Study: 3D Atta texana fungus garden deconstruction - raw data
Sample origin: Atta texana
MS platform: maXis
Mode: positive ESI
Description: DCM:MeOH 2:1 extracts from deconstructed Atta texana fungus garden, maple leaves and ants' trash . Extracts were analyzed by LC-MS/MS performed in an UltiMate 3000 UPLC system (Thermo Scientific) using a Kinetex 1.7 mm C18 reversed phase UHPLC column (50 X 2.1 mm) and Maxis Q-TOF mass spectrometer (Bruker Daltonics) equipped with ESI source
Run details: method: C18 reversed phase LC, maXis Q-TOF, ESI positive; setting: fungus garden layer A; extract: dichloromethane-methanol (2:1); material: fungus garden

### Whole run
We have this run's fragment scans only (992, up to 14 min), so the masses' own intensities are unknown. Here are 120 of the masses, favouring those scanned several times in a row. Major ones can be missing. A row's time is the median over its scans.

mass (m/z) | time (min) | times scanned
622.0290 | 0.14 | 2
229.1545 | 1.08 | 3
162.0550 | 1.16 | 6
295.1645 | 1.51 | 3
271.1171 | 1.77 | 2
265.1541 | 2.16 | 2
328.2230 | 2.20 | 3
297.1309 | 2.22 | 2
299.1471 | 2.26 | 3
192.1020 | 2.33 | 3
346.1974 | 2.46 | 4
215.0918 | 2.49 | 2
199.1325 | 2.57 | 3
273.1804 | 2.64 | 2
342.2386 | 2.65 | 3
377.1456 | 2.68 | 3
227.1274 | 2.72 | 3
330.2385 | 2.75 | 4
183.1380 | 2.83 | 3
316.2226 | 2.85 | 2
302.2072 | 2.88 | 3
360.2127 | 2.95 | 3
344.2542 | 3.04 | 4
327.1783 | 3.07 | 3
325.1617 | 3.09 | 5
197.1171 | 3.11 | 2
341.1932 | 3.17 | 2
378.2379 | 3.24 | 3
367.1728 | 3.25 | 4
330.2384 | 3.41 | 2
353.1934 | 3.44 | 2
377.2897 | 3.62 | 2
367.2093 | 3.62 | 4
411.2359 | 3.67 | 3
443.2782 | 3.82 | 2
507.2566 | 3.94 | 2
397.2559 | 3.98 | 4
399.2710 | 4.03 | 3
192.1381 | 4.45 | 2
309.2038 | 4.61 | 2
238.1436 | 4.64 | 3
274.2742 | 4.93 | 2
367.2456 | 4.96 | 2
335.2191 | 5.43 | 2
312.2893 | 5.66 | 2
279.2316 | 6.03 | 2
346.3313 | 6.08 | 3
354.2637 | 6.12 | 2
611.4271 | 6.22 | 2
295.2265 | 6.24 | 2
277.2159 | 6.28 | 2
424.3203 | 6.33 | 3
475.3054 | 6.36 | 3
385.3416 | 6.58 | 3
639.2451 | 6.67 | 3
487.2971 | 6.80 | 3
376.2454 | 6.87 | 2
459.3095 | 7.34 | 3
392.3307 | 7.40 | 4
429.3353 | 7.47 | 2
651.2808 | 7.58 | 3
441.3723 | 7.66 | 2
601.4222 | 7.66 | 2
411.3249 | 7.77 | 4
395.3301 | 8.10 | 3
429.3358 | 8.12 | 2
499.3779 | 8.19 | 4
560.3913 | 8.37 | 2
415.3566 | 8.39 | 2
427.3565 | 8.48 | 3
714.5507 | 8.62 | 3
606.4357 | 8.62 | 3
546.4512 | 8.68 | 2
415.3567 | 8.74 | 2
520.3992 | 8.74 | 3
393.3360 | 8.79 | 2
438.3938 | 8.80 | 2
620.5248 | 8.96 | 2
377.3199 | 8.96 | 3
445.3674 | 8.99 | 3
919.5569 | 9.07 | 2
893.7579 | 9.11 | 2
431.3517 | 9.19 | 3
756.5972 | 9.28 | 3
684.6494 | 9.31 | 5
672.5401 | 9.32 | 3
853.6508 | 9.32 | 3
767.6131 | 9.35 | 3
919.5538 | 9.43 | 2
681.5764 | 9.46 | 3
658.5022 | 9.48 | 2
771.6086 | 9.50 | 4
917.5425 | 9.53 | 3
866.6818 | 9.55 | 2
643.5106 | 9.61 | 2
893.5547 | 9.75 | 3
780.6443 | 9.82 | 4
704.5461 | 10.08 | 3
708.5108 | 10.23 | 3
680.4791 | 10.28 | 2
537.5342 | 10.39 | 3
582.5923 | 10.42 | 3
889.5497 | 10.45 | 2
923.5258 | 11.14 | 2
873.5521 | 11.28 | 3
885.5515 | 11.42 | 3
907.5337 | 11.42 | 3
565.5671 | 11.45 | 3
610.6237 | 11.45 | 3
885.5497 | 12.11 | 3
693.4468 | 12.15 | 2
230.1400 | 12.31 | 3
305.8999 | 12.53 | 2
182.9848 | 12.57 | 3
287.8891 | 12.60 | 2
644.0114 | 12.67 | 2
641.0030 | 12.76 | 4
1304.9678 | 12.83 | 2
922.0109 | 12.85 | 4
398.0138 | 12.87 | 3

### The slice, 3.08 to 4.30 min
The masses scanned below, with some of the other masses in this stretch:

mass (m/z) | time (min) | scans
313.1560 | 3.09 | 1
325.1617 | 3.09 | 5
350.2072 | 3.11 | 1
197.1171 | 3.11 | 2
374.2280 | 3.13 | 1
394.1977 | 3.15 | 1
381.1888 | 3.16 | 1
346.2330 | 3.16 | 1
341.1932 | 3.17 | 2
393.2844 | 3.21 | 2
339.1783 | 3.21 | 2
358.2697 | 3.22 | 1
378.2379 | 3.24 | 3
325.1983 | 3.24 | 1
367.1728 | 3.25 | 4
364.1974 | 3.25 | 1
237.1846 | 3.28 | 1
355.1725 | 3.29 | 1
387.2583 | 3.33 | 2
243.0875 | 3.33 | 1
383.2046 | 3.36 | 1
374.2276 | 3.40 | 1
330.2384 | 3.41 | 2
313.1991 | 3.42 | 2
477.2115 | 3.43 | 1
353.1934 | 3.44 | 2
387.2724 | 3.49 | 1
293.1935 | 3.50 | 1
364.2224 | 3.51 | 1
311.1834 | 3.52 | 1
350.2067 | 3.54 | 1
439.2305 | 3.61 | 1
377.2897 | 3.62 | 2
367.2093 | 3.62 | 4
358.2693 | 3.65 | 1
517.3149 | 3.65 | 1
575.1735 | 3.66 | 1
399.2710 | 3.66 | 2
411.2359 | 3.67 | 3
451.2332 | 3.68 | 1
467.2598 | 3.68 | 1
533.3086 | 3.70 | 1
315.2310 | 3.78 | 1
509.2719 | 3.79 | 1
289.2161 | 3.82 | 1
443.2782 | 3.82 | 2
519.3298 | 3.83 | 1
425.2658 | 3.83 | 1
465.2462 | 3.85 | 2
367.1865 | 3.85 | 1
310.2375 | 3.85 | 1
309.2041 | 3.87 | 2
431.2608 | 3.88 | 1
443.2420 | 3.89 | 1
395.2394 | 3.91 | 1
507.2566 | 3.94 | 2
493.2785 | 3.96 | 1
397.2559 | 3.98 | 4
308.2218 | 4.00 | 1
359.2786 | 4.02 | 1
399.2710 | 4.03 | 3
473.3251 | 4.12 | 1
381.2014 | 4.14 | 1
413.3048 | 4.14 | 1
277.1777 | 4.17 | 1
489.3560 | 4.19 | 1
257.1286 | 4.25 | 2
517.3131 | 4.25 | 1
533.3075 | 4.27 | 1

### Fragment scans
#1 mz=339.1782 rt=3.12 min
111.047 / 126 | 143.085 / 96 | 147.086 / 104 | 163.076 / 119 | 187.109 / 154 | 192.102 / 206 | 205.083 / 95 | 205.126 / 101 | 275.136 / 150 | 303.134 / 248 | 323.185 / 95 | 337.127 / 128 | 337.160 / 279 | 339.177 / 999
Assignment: Unassigned.

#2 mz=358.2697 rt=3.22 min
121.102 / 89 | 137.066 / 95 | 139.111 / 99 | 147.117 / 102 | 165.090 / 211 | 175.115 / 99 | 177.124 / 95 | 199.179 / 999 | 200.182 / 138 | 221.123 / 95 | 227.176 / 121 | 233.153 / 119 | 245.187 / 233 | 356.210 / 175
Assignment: Likely formula C18H35N3O4 ([M+H]+, ion C18H36N3O4+).

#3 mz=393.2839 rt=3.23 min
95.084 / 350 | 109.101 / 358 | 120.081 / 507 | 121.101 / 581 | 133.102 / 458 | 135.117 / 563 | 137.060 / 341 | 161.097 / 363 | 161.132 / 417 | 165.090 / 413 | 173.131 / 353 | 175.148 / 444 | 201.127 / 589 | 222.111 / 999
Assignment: Fragments with one fitting formula: 161.132 C12H17+, 137.060 C8H9O2+, 135.117 C10H15+, 133.102 C10H13+, 121.101 C9H13+, 120.081 C8H10N+, 109.101 C8H13+. Commonly read as 120.081 (phenylalanine immonium), though other structures fit.

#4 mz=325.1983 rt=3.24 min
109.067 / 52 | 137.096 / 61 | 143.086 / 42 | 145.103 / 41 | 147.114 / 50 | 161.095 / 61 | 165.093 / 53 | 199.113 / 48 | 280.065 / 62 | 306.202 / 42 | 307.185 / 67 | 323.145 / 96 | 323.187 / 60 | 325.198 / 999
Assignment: Tentative composition C16H30NaO5+. This scan alone may not settle the call.

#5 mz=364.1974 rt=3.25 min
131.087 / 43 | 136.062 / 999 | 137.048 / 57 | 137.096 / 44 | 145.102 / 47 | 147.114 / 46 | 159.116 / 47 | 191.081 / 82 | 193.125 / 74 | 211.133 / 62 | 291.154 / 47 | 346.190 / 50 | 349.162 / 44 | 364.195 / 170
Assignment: Tentative composition C17H26N5O4+. Estimated probability 0.58.
Peak assignments:
  m/z 136.062 C5H6N5+
  m/z 137.096 C9H13O+
  m/z 145.102 C11H13+
  m/z 191.081 C10H11N2O2+
  m/z 211.133 C12H19O3+
  m/z 364.195 C17H26N5O4+ precursor

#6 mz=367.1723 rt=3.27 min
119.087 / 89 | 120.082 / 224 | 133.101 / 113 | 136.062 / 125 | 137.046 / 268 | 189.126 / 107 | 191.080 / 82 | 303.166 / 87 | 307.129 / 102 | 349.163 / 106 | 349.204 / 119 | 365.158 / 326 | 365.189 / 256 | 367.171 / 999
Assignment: Losses from the precursor: H2O to 349.163. Fragments with one fitting formula: 133.101 C10H13+.

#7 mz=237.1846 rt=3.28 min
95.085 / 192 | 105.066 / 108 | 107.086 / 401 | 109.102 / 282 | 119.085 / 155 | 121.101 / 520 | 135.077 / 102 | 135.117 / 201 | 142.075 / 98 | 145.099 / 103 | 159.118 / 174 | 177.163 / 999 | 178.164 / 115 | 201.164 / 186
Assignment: Likely formula C15H24O2 ([M+H]+, ion C15H25O2+). Estimated probability 0.91.
Peak assignments:
  m/z 95.085 C7H11+
  m/z 107.086 C8H11+
  m/z 109.102 C8H13+
  m/z 119.085 C9H11+
  m/z 121.101 C9H13+
  m/z 135.117 C10H15+
  m/z 177.163 C13H21+ (loss of C2H4O2)
  m/z 201.164 C15H21+ (loss of 2 H2O)

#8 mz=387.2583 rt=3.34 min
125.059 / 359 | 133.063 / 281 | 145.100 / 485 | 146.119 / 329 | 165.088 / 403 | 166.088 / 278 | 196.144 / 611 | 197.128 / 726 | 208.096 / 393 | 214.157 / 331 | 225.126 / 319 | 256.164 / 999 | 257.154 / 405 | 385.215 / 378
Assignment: Unassigned.

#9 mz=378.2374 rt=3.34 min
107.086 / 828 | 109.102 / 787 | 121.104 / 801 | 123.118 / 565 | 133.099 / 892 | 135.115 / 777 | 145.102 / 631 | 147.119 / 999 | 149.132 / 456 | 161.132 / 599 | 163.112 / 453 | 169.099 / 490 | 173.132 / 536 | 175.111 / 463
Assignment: Tentative composition C20H32N3O4+. This scan alone may not settle the call.

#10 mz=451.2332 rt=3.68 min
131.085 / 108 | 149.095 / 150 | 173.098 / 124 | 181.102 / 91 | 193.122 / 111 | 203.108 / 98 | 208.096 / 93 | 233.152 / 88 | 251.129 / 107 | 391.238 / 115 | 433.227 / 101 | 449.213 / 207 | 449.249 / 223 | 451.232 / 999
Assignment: Tentative composition C24H35O8+. This scan alone may not settle the call.

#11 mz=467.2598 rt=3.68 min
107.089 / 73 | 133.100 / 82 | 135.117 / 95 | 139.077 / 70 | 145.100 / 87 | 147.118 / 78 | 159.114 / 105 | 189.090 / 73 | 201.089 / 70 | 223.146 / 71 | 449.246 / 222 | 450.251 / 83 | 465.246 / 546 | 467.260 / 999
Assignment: Tentative composition C23H40NaO8+. This scan alone may not settle the call.

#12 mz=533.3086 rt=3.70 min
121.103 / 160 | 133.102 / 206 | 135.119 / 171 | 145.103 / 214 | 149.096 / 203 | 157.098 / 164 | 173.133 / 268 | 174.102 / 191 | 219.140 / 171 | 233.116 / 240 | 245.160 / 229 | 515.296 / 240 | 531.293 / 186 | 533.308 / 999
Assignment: Composition C30H45O8+; not identified further. This scan alone may not settle the call.

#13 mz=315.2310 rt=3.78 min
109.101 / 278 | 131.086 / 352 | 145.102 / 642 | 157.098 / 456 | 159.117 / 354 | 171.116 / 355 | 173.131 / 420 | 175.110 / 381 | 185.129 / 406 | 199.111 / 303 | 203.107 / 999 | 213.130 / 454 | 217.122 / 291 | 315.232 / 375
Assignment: Composition C21H31O2+; not identified further. This scan alone may not settle the call.

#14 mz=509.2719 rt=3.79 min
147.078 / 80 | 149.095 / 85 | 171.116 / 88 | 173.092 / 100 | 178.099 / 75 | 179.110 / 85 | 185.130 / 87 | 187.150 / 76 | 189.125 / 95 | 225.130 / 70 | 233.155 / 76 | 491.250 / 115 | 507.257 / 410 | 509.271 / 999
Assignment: Tentative composition C25H42NaO9+. Another ion of the same compound would help confirm this. Estimated probability 0.60.
Peak assignments:
  m/z 147.078 C8H12NaO+
  m/z 149.095 C10H13O+
  m/z 171.116 C13H15+
  m/z 178.099 C11H14O2+•
  m/z 189.125 C11H18NaO+
  m/z 233.155 C15H21O2+
  m/z 509.271 C25H42NaO9+ precursor

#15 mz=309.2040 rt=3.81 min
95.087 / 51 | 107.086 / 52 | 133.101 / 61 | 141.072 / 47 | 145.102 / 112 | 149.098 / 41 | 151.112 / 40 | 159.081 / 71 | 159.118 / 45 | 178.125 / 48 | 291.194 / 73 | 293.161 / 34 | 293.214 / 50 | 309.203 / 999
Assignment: Formula candidates: C18H29O4+ 0.44. Losses from the precursor: H2O to 291.194. Fragments with one fitting formula: 107.086 C8H11+.

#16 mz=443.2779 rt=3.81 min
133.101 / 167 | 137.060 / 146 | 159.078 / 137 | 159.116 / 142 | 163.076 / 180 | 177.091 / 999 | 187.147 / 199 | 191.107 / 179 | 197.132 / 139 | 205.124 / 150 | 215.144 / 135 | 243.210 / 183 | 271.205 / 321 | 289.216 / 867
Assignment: Composition C27H39O5+; not identified further. This scan alone may not settle the call. Estimated probability 0.93.
Peak assignments:
  m/z 133.101 C10H13+
  m/z 137.060 C8H9O2+
  m/z 159.116 C12H15+
  m/z 163.076 C10H11O2+
  m/z 177.091 C11H13O2+
  m/z 191.107 C12H15O2+
  m/z 197.132 C15H17+
  m/z 215.144 C15H19O+
  m/z 243.210 C18H27+
  m/z 271.205 C19H27O+
  m/z 289.216 C19H29O2+

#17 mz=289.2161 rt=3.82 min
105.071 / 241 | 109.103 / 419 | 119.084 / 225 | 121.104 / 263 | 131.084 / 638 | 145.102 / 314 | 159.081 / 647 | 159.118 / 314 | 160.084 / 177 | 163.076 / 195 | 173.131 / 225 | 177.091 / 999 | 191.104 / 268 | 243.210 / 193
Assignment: Likely formula C19H28O2 ([M+H]+, ion C19H29O2+).

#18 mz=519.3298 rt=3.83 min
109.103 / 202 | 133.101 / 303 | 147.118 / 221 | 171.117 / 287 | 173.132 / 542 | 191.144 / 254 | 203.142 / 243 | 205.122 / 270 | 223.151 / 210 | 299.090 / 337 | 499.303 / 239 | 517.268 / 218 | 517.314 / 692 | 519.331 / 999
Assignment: Tentative composition C30H47O7+.

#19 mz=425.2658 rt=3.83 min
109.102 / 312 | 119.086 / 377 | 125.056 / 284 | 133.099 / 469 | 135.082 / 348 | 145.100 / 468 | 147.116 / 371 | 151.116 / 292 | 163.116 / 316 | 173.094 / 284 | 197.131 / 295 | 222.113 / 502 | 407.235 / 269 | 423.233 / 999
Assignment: Fragments with one fitting formula: 147.116 C11H15+, 145.100 C11H13+, 119.086 C9H11+.

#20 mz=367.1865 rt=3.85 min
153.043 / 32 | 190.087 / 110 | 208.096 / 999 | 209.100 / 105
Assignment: Likely formula C18H26N2O6 ([M+H]+, ion C18H27N2O6+). This scan alone may not settle the call. Estimated probability 0.75.
Peak assignments:
  m/z 190.087 C11H12NO2+
  m/z 208.096 C11H14NO3+

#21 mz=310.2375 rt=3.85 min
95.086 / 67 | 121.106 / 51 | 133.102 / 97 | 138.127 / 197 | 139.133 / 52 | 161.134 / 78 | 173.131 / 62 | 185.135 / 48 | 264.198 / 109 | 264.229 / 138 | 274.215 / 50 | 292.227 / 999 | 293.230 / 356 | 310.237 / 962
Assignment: Likely formula C18H31NO3 ([M+H]+, ion C18H32NO3+). Estimated probability 0.82.
Peak assignments:
  m/z 95.086 C7H11+
  m/z 133.102 C10H13+
  m/z 138.127 C9H16N+
  m/z 292.227 C18H30NO2+ (loss of H2O)
  m/z 310.237 C18H32NO3+ precursor

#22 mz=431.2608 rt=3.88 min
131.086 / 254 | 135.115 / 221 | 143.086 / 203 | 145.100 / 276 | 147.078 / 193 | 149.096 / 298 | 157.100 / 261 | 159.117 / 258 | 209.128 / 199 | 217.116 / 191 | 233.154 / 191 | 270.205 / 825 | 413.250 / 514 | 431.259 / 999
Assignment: Losses from the precursor: H2O to 413.250. Fragments with one fitting formula: 159.117 C12H15+, 157.100 C12H13+, 149.096 C10H13O+, 143.086 C11H11+, 131.086 C10H11+.

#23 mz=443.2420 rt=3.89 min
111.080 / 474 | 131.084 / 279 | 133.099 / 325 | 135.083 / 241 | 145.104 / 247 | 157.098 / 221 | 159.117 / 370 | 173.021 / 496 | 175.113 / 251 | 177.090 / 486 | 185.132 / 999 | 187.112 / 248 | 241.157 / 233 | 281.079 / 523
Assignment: Composition C26H35O6+; not identified further. Estimated probability 0.94.
Peak assignments:
  m/z 111.080 C7H11O+
  m/z 159.117 C12H15+
  m/z 185.132 C14H17+
  m/z 187.112 C13H15O+

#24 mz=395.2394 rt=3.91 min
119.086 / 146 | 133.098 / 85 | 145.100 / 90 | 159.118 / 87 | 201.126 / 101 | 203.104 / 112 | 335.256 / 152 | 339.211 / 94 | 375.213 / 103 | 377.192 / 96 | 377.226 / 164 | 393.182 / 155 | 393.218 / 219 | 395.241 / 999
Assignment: Tentative composition C20H36NaO6+.

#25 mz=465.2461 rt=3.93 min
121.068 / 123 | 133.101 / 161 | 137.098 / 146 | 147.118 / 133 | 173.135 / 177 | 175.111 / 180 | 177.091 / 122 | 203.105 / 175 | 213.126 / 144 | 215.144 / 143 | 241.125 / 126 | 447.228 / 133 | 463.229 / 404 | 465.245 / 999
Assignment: Fragments with one fitting formula: 133.101 C10H13+.

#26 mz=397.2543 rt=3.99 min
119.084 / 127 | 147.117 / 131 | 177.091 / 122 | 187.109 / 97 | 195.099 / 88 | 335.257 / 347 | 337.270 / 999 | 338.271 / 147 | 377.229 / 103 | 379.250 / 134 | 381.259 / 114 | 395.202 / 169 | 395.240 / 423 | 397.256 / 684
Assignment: Fragments with one fitting formula: 147.117 C11H15+.

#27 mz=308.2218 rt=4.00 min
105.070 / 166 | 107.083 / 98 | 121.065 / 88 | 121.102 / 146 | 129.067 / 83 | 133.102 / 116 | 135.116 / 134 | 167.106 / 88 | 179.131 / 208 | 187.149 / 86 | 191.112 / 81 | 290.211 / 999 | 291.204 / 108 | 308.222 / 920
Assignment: Likely formula C18H29NO3 ([M+H]+, ion C18H30NO3+). Estimated probability 0.80.
Peak assignments:
  m/z 105.070 C8H9+
  m/z 121.065 C8H9O+
  m/z 135.116 C10H15+
  m/z 167.106 C10H15O2+
  m/z 179.131 C11H17NO+•
  m/z 187.149 C14H19+
  m/z 290.211 C18H28NO2+ (loss of H2O)
  m/z 308.222 C18H30NO3+ precursor

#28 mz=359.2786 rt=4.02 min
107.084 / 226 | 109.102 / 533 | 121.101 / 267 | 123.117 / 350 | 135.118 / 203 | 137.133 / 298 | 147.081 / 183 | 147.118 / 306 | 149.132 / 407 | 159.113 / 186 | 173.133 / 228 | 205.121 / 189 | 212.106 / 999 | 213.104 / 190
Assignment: Composition C20H39O5+; not identified further. This scan alone may not settle the call.

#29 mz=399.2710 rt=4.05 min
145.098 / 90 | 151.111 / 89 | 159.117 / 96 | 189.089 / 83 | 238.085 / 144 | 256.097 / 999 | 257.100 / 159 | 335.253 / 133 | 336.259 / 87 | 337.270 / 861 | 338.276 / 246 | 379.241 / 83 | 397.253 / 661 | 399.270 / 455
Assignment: Tentative composition C20H40NaO6+. This scan alone may not settle the call.

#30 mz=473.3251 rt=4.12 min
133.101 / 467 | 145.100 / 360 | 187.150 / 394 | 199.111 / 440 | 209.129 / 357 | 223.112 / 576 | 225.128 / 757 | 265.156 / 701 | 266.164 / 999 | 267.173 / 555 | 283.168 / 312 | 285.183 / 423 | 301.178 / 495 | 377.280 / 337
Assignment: Tentative composition C29H45O5+. This scan alone may not settle the call.

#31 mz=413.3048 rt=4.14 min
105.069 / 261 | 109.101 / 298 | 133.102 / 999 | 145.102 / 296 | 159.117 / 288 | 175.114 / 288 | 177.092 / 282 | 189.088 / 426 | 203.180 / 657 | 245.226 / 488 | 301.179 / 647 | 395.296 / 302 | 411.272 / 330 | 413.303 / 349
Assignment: Composition C27H41O3+; not identified further. This scan alone may not settle the call. Estimated probability 0.97.
Peak assignments:
  m/z 105.069 C8H9+
  m/z 109.101 C8H13+
  m/z 133.102 C10H13+
  m/z 145.102 C11H13+
  m/z 159.117 C12H15+
  m/z 177.092 C11H13O2+
  m/z 203.180 C15H23+
  m/z 245.226 C18H29+
  m/z 301.179 C19H25O3+
  m/z 395.296 C27H39O2+ (loss of H2O)
  m/z 413.303 C27H41O3+ precursor

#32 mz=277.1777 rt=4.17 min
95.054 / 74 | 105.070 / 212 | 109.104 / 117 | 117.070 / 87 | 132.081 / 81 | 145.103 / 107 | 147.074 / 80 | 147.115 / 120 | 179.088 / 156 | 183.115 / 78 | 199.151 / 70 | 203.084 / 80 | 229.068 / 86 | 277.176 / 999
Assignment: Tentative composition C15H26NaO3+. This scan alone may not settle the call.

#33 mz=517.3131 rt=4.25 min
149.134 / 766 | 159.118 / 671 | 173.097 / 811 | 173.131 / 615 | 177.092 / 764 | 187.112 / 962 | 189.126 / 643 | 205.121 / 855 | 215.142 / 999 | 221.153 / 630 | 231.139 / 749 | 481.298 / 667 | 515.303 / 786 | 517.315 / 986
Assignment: Composition C30H45O7+; not identified further. This scan alone may not settle the call.

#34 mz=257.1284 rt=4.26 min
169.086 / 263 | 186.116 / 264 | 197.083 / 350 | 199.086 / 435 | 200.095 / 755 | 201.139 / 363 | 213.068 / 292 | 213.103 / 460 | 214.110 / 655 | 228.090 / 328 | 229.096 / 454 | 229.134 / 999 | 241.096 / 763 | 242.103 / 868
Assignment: Tentative composition C15H17N2O2+. Estimated probability 0.82.
Peak assignments:
  m/z 197.083 C13H11NO+•
  m/z 199.086 C12H11N2O+ (loss of C3H6O)
  m/z 200.095 C12H12N2O+•
  m/z 201.139 C13H17N2+ (loss of C2O2)
  m/z 213.103 C13H13N2O+ (loss of C2H4O)
  m/z 214.110 C13H14N2O+•
  m/z 228.090 C13H12N2O2+•
  m/z 229.134 C14H17N2O+ (loss of CO)
  m/z 241.096 C14H13N2O2+ (loss of CH4)

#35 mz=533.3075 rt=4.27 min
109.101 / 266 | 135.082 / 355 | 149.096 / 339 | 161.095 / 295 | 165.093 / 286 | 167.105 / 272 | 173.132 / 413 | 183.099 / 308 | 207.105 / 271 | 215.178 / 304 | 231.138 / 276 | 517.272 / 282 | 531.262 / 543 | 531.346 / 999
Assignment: Tentative composition C28H46NaO8+. This scan alone may not settle the call.

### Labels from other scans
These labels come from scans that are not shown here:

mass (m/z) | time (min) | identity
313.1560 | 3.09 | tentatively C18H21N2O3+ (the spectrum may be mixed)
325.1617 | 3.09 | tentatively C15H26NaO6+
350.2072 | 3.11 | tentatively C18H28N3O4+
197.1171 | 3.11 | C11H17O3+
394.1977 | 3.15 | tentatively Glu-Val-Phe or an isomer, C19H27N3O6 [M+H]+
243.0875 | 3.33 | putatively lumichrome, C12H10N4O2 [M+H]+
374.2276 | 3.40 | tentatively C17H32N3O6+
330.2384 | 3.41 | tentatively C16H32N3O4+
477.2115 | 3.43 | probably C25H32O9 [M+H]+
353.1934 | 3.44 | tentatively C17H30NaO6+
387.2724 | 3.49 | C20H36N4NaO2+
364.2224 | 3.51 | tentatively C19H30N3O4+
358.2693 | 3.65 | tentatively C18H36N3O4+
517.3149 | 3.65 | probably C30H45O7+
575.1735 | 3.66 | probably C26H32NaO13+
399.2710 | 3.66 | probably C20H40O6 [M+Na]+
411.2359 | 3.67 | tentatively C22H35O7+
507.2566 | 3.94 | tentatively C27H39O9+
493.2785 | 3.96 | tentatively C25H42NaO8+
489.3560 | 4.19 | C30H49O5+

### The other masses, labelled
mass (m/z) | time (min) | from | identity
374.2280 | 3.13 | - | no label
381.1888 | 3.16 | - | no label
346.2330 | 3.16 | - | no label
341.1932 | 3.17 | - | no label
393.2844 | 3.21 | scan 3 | no label
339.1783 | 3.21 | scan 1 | no label
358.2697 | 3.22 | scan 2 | probably C18H35N3O4 [M+H]+
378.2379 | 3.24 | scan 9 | tentatively C20H32N3O4+
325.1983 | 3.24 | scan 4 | tentatively C16H30NaO5+
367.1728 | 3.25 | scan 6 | no label
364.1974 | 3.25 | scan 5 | tentatively C17H26N5O4+
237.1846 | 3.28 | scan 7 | probably C15H24O2 [M+H]+
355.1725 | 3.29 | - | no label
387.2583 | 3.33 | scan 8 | no label
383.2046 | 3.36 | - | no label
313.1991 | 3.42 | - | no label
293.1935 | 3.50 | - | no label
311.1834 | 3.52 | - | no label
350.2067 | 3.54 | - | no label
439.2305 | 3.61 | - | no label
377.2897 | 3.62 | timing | probably [M+H]+ of the molecule that gives 399.2710 (C20H40O6)
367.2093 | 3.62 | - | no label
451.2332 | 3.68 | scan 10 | tentatively C24H35O8+
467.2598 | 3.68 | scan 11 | tentatively C23H40NaO8+
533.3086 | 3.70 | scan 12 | probably C30H45O8+
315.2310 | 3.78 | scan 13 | probably C21H31O2+
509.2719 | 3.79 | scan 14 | tentatively C25H42NaO9+
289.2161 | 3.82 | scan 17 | probably C19H28O2 [M+H]+
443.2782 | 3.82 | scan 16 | probably C27H39O5+
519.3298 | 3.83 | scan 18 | tentatively C30H47O7+
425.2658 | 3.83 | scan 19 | no label
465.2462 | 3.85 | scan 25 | no label
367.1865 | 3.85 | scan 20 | probably C18H26N2O6 [M+H]+
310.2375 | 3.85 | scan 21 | probably C18H31NO3 [M+H]+
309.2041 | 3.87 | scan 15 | no label
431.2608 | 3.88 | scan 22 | no label
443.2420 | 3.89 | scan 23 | C26H35O6+
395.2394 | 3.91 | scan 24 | tentatively C20H36NaO6+
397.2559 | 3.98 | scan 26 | no label
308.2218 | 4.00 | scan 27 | probably C18H29NO3 [M+H]+
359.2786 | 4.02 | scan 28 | probably C20H39O5+
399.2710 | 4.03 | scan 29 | tentatively C20H40NaO6+
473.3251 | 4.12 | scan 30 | tentatively C29H45O5+
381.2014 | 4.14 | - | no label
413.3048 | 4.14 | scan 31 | probably C27H41O3+
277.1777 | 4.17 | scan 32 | tentatively C15H26NaO3+
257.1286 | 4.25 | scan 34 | tentatively C15H17N2O2+
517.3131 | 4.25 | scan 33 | probably C30H45O7+
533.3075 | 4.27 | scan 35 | tentatively C28H46NaO8+

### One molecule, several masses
- At 3.66 min, 2 masses probably come from one molecule, C20H40O6: 399.2710 [M+Na]+ and 377.2897 [M+H]+.